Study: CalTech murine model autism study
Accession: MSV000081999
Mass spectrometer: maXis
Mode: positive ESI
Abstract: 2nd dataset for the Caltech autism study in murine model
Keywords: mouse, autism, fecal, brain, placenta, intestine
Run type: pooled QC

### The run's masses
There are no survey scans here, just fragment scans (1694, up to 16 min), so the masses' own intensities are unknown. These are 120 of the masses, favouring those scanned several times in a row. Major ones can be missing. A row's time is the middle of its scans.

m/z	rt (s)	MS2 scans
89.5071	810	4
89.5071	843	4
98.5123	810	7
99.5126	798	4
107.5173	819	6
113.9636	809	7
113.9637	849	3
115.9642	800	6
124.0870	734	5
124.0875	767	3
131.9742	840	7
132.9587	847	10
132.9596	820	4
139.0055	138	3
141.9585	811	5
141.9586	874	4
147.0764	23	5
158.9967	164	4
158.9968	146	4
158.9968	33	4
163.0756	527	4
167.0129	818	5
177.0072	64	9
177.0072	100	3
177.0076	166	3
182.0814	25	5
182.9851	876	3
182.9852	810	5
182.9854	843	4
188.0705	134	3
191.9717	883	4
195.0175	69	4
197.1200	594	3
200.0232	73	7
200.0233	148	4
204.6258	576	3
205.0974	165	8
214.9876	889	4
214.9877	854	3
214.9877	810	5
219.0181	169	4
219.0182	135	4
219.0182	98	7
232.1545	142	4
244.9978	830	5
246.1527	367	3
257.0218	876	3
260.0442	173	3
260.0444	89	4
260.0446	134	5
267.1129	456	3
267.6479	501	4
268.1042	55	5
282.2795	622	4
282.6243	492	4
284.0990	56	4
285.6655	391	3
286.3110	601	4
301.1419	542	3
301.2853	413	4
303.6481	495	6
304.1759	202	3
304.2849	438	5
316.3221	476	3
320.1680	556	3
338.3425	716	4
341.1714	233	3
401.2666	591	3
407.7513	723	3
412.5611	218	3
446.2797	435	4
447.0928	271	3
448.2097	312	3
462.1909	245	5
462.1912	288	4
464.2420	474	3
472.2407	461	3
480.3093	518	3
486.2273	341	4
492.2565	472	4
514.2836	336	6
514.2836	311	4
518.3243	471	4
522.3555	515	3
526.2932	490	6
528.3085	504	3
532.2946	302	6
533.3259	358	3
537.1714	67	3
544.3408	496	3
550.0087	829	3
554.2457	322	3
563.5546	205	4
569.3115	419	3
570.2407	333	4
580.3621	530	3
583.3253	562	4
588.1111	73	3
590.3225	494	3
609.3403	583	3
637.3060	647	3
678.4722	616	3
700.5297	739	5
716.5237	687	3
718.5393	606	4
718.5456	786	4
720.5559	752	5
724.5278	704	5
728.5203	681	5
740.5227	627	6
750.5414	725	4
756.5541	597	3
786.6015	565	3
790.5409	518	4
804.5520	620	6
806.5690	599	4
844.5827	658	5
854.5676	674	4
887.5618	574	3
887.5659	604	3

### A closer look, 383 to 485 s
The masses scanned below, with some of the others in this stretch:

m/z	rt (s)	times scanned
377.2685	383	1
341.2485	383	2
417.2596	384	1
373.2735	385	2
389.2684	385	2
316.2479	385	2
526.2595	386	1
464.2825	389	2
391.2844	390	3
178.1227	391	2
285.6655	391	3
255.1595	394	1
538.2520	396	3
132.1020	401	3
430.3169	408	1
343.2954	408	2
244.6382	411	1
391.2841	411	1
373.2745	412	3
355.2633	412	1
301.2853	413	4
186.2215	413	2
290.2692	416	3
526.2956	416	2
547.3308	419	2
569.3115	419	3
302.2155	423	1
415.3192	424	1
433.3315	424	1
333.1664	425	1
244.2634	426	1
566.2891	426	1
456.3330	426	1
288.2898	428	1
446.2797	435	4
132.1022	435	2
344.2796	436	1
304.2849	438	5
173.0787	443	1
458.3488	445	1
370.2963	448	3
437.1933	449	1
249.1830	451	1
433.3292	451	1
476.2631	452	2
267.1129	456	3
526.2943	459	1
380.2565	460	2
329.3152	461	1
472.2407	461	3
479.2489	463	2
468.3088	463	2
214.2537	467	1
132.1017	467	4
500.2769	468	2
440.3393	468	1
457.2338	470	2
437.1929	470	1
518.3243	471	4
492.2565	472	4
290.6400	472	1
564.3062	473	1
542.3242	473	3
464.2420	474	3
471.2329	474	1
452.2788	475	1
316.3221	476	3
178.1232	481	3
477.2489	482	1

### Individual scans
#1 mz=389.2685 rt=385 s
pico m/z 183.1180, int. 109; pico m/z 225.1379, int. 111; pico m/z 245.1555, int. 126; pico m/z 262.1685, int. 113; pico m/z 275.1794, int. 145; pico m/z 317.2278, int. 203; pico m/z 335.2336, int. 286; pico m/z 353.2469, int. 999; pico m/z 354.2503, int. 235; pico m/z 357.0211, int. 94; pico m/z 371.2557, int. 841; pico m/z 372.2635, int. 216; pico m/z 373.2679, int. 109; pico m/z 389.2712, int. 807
Precursor loses 2 H2O to 353.2469. Formula candidates: C24H37O4+, score 0.91. Assuming C24H37O4+: assigned ions: 371.2557 C24H35O3+, 353.2469 C24H33O2+, 317.2278 C24H29+, 275.1794 C21H23+. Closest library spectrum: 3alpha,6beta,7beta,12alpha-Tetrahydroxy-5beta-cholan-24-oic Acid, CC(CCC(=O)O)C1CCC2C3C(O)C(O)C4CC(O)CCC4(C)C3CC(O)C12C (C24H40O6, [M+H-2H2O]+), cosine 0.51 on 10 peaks; too weak to name it.

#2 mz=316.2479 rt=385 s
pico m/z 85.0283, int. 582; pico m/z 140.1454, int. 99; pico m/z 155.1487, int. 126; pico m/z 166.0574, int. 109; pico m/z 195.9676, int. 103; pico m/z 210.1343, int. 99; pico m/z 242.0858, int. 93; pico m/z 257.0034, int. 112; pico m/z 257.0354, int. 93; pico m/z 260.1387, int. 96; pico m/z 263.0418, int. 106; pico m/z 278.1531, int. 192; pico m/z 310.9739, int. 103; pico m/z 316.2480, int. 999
Best ion formula, uncertain: C17H34NO4+.

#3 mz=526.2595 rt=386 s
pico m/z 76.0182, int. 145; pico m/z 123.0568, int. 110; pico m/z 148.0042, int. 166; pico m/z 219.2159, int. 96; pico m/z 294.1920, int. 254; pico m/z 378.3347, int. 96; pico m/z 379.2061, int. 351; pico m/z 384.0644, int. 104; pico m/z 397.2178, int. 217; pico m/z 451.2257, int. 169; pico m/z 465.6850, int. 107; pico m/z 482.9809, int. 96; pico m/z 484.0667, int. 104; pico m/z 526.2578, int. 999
Precursor loses C2H5NO2 to 451.2257, C5H7NO3 to 397.2178. No confident formula. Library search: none.

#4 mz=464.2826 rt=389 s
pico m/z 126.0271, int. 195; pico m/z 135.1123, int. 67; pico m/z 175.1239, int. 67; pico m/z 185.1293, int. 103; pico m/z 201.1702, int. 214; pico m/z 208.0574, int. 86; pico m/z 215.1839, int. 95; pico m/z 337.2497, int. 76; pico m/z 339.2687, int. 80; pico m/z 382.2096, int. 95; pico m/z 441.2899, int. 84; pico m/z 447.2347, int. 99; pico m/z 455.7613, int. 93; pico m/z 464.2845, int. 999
The ion is C26H42NO4S+. This scan alone may not settle the call.

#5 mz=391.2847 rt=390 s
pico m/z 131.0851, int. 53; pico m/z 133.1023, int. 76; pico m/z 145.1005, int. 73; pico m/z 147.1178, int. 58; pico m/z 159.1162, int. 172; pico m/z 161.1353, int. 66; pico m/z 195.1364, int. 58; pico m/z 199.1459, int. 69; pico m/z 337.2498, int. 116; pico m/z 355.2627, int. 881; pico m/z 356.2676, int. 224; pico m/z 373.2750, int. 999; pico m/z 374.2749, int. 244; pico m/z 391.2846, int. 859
The ion is C24H39O4+. (p = 1.00). Likely class: Steroids and steroid derivatives.
Possible structures (probability): 3beta-Hydroxy-11-oxo-5beta-cholan-24-oic Acid, CC(CCC(=O)O)C1CCC2C3CCC4CC(O)CCC4(C)C3C(=O)CC12C as [M+H]+, p=0.06; cholic acid, CC(CCC(=O)O)C1CCC2C3C(O)CC4CC(O)CCC4(C)C3CC(O)C12C as [M+H-H2O]+, p=0.04; 3a,7k-chenodeoxy-cholic-acid, CC(CCC(=O)O)C1CCC2C3C(=O)CC4CC(O)CCC4(C)C3CCC12C as [M+H]+, p=0.04; none of these, p=0.86
Peaks: 131.0851 C10H11+; 145.1005 C11H13+; 159.1162 C12H15+; 355.2627 C24H35O2+ loss of 2 H2O; 373.2750 C24H37O3+ loss of H2O; 391.2846 precursor

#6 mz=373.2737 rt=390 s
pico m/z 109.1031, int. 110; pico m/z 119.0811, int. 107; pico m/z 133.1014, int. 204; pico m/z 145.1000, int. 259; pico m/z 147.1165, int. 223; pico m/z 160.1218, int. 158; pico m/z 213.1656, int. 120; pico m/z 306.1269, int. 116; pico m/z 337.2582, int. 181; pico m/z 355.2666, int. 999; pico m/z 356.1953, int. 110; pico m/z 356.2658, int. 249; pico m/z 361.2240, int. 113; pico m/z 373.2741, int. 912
The ion is C24H37O3+.

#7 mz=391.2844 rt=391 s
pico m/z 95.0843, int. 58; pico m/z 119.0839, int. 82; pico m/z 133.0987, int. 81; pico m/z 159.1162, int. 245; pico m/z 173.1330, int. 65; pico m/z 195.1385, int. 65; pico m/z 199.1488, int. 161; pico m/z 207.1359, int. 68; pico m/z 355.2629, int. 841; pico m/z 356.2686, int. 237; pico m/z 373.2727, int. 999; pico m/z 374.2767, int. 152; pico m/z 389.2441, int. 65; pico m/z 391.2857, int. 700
The ion is C24H39O4+. (p = 1.00). Likely class: Steroids and steroid derivatives.
Peaks: 159.1162 C12H15+; 173.1330 C13H17+; 195.1385 C12H19O2+; 199.1488 C15H19+; 355.2629 C24H35O2+ loss of 2 H2O; 373.2727 C24H37O3+ loss of H2O; 391.2857 precursor

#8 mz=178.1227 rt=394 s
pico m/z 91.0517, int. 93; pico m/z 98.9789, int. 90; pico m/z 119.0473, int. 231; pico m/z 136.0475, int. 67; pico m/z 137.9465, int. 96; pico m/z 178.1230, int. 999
The ion is C11H16NO+.

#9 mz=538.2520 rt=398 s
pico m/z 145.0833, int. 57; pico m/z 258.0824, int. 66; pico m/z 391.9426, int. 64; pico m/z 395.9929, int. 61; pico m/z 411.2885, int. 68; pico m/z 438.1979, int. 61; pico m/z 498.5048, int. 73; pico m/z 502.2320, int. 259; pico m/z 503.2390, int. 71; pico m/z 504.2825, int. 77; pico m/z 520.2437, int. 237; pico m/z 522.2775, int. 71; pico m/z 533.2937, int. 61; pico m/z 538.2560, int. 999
Precursor loses 2 H2O to 502.2320. No confident formula. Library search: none.

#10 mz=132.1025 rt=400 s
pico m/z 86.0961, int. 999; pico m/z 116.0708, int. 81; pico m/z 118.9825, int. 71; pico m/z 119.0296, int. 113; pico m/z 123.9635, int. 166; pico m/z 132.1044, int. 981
Precursor loses CH2O2 to 86.0961. Formula candidates: C6H14NO2+, score 0.26. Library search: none.

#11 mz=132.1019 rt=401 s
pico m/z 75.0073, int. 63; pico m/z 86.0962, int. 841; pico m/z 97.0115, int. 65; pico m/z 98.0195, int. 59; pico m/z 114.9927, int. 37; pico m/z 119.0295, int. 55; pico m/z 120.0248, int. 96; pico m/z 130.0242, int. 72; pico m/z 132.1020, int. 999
Ion C6H14NO2+, likely [M+H]+ of C6H13NO2; structure open. (p = 0.96).
Possible structures for C6H13NO2 [M+H]+ (probability): Leucine, CC(C)CC(N)C(=O)O, p=0.47; none of these, p=0.53
Peaks: 86.0962 C5H12N+ loss of CH2O2; 132.1020 precursor

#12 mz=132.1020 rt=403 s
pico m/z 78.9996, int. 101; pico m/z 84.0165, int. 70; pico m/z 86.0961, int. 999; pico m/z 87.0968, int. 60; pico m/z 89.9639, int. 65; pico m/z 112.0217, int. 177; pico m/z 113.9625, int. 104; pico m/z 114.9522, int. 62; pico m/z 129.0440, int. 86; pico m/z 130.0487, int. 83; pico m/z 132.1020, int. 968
Ion C6H14NO2+, likely [M+H]+ of C6H13NO2; structure open. (p = 0.97).
Possible structures for C6H13NO2 [M+H]+ (probability): Leucine, CC(C)CC(N)C(=O)O, p=0.30; Isoleucine, CCC(C)C(N)C(=O)O, p=0.05; none of these, p=0.65
Peaks: 86.0961 C5H12N+ loss of CH2O2; 132.1020 precursor

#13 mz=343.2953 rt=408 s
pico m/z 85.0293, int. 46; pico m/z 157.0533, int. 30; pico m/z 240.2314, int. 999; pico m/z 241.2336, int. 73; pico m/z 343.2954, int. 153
The ion is C19H39N2O3+. (p = 0.97).
Peaks: 85.0293 C4H5O2+; 240.2314 C15H30NO+; 343.2954 precursor

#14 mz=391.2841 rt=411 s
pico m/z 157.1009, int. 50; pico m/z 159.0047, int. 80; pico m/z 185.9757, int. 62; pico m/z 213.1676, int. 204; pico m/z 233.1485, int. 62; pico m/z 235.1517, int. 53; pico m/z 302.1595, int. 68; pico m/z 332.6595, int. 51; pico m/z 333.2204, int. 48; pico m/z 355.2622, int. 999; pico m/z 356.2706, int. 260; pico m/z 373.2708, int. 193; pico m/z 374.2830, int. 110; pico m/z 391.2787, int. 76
Ion C24H39O4+, likely [M+H]+ of C24H38O4; structure open. (p = 0.90).
Peaks: 157.1009 C12H13+; 355.2622 C24H35O2+ loss of 2 H2O; 356.2706 C24H36O2+•; 374.2830 C24H38O3+•

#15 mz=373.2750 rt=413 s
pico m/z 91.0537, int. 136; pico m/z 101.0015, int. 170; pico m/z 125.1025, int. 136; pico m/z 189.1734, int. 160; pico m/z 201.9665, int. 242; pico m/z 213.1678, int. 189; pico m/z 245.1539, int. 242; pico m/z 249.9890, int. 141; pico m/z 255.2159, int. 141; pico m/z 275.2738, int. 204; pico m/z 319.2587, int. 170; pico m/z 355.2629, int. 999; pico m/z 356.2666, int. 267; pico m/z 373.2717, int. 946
Best ion formula, uncertain: C24H37O3+. Some main peaks are unassigned, so the spectrum may be mixed.

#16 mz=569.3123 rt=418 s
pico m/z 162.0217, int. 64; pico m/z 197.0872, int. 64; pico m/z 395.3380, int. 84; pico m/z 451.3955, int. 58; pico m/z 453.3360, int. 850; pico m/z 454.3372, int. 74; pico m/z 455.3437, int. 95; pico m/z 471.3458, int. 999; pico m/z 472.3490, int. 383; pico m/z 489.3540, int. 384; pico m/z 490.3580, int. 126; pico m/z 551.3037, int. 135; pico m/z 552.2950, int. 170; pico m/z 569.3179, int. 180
Ion C28H50NaO8S+, likely [M+Na]+ of C28H50O8S; structure open. (p = 0.90).
Peaks: 453.3360 C25H50NaO3S+; 471.3458 C28H48NaO4+ loss of H2O4S; 489.3540 C28H50NaO5+ loss of SO3; 551.3037 C28H48NaO7S+ loss of H2O; 569.3179 precursor

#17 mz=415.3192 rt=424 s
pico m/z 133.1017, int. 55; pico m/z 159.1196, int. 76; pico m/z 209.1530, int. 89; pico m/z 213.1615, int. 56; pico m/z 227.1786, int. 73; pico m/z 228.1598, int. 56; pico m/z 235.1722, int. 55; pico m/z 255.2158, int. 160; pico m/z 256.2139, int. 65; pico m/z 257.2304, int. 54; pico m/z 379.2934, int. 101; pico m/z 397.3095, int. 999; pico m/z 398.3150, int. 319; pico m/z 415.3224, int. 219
Ion C27H43O3+, likely [M+H]+ of C27H42O3; structure open. (p = 0.80).
Peaks: 133.1017 C10H13+; 209.1530 C13H21O2+; 227.1786 C17H23+; 397.3095 C27H41O2+ loss of H2O; 415.3224 precursor

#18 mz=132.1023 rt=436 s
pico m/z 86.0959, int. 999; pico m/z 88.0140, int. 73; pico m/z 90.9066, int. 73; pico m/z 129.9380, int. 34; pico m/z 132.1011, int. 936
Ion C6H14NO2+, likely [M+H]+ of C6H13NO2; structure open. (p = 0.98).
Possible structures for C6H13NO2 [M+H]+ (probability): Isoleucine, CCC(C)C(N)C(=O)O, p=0.18; Leucine, CC(C)CC(N)C(=O)O, p=0.06; none of these, p=0.76
Peaks: 86.0959 C5H12N+ loss of CH2O2; 132.1011 precursor

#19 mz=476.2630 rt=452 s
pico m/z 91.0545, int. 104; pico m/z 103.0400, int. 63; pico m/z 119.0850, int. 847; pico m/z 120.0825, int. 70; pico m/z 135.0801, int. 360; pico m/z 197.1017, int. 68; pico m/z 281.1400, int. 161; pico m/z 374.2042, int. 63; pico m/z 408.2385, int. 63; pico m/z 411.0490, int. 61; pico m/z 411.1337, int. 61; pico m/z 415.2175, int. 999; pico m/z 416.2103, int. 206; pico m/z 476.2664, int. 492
No confident formula. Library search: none.

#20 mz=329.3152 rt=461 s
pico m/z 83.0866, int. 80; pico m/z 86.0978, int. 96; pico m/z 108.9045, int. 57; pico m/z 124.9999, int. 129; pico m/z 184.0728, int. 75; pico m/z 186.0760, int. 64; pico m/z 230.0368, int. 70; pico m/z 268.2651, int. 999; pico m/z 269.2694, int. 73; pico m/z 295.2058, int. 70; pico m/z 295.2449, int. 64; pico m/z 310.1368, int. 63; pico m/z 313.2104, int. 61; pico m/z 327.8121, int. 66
Best ion formula, uncertain: C19H41N2O2+.

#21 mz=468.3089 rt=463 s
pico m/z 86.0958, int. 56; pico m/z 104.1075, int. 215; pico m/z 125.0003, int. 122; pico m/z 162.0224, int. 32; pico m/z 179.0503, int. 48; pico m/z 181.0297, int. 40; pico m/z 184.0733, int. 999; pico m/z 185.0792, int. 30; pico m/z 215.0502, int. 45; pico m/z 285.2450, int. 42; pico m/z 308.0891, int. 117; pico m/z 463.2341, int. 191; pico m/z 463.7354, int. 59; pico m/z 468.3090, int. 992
Level 3: LPC 14:0 | C22H46NO7P | [M+H]+. Branching and the place of the chain on the backbone are not determined.
Peaks: 86.0958 C5H12N+; 104.1075 C5H14NO+; 125.0003 C2H6O4P+; 184.0733 C5H15NO4P+; 468.3090 precursor

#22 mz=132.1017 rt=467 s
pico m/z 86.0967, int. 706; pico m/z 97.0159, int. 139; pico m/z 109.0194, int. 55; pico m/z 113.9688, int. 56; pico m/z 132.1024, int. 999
Ion C6H14NO2+, likely [M+H]+ of C6H13NO2; structure open. (p = 0.98).
Possible structures for C6H13NO2 [M+H]+ (probability): Isoleucine, CCC(C)C(N)C(=O)O, p=0.27; Leucine, CC(C)CC(N)C(=O)O, p=0.05; none of these, p=0.68
Peaks: 86.0967 C5H12N+ loss of CH2O2; 132.1024 precursor

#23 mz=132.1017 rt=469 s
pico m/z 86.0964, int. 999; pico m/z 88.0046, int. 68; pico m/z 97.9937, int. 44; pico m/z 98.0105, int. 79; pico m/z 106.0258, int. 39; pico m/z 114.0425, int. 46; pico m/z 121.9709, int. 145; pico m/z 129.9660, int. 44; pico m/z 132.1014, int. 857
Ion C6H14NO2+, likely [M+H]+ of C6H13NO2; structure open. (p = 0.94).
Possible structures for C6H13NO2 [M+H]+ (probability): Leucine, CC(C)CC(N)C(=O)O, p=0.28; Isoleucine, CCC(C)C(N)C(=O)O, p=0.13; none of these, p=0.59
Peaks: 86.0964 C5H12N+ loss of CH2O2; 132.1014 precursor

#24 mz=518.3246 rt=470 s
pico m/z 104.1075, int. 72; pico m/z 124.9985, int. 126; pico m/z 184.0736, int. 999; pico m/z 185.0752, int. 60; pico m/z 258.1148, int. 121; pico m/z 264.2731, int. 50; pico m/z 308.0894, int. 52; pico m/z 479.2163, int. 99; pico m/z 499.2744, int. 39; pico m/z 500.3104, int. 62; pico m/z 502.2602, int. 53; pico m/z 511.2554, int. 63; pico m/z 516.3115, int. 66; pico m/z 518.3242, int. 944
LPC 18:3, C26H48NO7P, [M+H]+; lysophosphatidylcholine by its class-specific fragments. The chain is known only by its carbons and double bonds.
Peaks: 104.1075 C5H14NO+; 184.0736 C5H15NO4P+; 308.0894 C11H19NO7P+; 500.3104 C26H47NO6P+ loss of H2O; 518.3242 precursor

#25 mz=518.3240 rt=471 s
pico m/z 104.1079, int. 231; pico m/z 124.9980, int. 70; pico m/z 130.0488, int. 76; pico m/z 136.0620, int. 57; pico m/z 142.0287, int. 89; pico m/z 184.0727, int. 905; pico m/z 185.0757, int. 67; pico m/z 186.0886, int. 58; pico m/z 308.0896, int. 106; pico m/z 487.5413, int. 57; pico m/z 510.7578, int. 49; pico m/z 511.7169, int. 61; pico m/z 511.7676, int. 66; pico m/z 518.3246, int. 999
[M+H]+ of LPC 18:3, C26H48NO7P (rule-based lipid annotation). The chain is known only by its carbons and double bonds.
Peaks: 130.0488 C5H8NO3+; 184.0727 C5H15NO4P+; 186.0886 C5H17NO4P+; 308.0896 C11H19NO7P+; 518.3246 precursor

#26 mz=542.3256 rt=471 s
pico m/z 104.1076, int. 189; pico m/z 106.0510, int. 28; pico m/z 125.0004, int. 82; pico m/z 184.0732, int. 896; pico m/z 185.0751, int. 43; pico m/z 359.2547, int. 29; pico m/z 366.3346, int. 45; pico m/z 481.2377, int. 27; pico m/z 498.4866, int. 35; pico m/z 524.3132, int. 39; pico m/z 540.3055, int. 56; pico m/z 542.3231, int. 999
Fragments are those of a lysophosphatidylcholine. Mass fits LPC 20:5, C28H48NO7P, as [M+H]+. Double-bond position and branching are not determined.
Peaks: 104.1076 C5H14NO+; 125.0004 C2H6O4P+; 184.0732 C5H15NO4P+; 366.3346 C23H44NO2+; 524.3132 C28H47NO6P+ loss of H2O; 542.3231 precursor

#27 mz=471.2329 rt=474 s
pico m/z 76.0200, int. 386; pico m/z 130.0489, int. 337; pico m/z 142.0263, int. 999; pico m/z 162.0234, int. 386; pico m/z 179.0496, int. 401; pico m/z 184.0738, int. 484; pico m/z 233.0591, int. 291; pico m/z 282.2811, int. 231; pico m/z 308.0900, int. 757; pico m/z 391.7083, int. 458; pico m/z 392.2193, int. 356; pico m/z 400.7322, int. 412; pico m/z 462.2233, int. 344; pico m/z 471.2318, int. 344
No confident formula. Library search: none.

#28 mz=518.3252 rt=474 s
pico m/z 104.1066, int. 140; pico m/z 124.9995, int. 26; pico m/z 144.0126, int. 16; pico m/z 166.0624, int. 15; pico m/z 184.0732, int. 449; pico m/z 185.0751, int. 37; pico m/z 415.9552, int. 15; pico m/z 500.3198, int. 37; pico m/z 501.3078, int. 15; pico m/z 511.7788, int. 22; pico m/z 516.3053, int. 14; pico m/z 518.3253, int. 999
Lipid: LPC 18:3 (C26H48NO7P, [M+H]+). Double-bond position and branching are not determined.
Peaks: 104.1066 C5H14NO+; 124.9995 C2H6O4P+; 184.0732 C5H15NO4P+; 518.3253 precursor

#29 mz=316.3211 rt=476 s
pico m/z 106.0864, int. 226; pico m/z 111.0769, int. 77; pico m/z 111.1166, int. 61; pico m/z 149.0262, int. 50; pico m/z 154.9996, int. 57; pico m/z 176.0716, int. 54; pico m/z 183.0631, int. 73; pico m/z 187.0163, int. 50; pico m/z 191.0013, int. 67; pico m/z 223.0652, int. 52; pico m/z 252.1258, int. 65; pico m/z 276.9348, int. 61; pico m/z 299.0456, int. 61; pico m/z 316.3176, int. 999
No confident formula. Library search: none.

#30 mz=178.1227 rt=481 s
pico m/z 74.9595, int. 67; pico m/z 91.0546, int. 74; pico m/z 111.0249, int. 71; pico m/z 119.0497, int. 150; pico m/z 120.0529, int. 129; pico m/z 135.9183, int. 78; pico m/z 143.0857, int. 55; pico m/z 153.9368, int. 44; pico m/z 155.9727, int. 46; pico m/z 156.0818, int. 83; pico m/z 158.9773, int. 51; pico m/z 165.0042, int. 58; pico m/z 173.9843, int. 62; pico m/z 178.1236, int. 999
Best ion formula, uncertain: C11H16NO+.

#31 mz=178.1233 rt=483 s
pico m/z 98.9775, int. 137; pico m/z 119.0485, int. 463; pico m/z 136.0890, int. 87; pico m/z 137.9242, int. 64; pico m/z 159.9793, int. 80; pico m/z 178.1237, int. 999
Best ion formula, uncertain: C11H16NO+. (p = 0.50).
Peaks: 119.0485 C8H7O+ loss of C3H9N; 136.0890 C9H12O+•; 178.1237 precursor

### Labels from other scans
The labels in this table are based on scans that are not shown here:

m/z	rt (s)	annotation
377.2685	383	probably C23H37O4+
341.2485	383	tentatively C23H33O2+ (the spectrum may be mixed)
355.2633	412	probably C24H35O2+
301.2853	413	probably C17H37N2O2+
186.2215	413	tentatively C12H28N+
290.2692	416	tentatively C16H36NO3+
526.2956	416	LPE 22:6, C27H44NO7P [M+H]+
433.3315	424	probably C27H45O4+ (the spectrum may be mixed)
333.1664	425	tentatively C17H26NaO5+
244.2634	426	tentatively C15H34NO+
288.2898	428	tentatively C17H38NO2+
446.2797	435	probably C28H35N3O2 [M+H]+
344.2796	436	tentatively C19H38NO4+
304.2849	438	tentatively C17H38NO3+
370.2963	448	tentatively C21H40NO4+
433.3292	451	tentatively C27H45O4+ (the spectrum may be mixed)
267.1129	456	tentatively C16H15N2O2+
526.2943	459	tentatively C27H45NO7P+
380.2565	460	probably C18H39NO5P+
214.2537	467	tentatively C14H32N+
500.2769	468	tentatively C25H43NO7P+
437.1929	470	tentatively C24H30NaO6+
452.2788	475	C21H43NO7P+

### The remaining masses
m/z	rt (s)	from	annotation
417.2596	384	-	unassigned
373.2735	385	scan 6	probably C24H37O3+
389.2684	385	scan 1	unassigned
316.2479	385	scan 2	tentatively C17H34NO4+
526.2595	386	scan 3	unassigned
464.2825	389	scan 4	probably C26H42NO4S+
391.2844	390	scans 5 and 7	C24H39O4+
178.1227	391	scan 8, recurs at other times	probably C11H16NO+ (perhaps background, or a peak's tail)
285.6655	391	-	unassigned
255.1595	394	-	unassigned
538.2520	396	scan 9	unassigned
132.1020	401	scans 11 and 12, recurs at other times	probably C6H13NO2 [M+H]+ (perhaps background, or a peak's tail)
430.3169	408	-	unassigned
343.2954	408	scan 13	C19H39N2O3+
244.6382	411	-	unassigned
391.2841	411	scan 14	probably C24H38O4 [M+H]+
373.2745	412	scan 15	tentatively C24H37O3+ (the spectrum may be mixed)
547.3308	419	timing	probably [M+H]+ of the molecule that gives 569.3115 (C28H50O8S)
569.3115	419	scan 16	probably C28H50O8S [M+Na]+
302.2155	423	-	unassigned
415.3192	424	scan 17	probably C27H42O3 [M+H]+
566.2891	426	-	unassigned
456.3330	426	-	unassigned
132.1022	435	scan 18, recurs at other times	probably C6H13NO2 [M+H]+ (perhaps background, or a peak's tail)
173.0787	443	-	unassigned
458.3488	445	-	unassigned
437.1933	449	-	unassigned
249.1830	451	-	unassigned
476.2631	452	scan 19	unassigned
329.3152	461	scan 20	tentatively C19H41N2O2+
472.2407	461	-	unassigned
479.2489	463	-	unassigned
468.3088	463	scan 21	LPC 14:0, C22H46NO7P [M+H]+
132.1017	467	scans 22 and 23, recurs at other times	probably C6H13NO2 [M+H]+ (perhaps background, or a peak's tail)
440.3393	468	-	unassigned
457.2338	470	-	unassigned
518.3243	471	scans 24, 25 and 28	LPC 18:3, C26H48NO7P [M+H]+
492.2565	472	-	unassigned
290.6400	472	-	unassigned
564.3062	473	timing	probably [M+Na]+ of the molecule that gives 542.3242 (LPC 20:5)
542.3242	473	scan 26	LPC 20:5, C28H48NO7P [M+H]+
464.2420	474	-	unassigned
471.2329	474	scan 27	unassigned
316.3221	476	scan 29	unassigned
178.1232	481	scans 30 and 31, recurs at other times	tentatively C11H16NO+ (perhaps background, or a peak's tail)
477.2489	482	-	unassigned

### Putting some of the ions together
- At 419 s, 2 masses probably come from one molecule, C28H50O8S: 569.3115 [M+Na]+ and 547.3308 [M+H]+.
- At 473 s, 2 masses probably come from one molecule, LPC 20:5 (C28H48NO7P): 542.3242 [M+H]+ and 564.3062 [M+Na]+.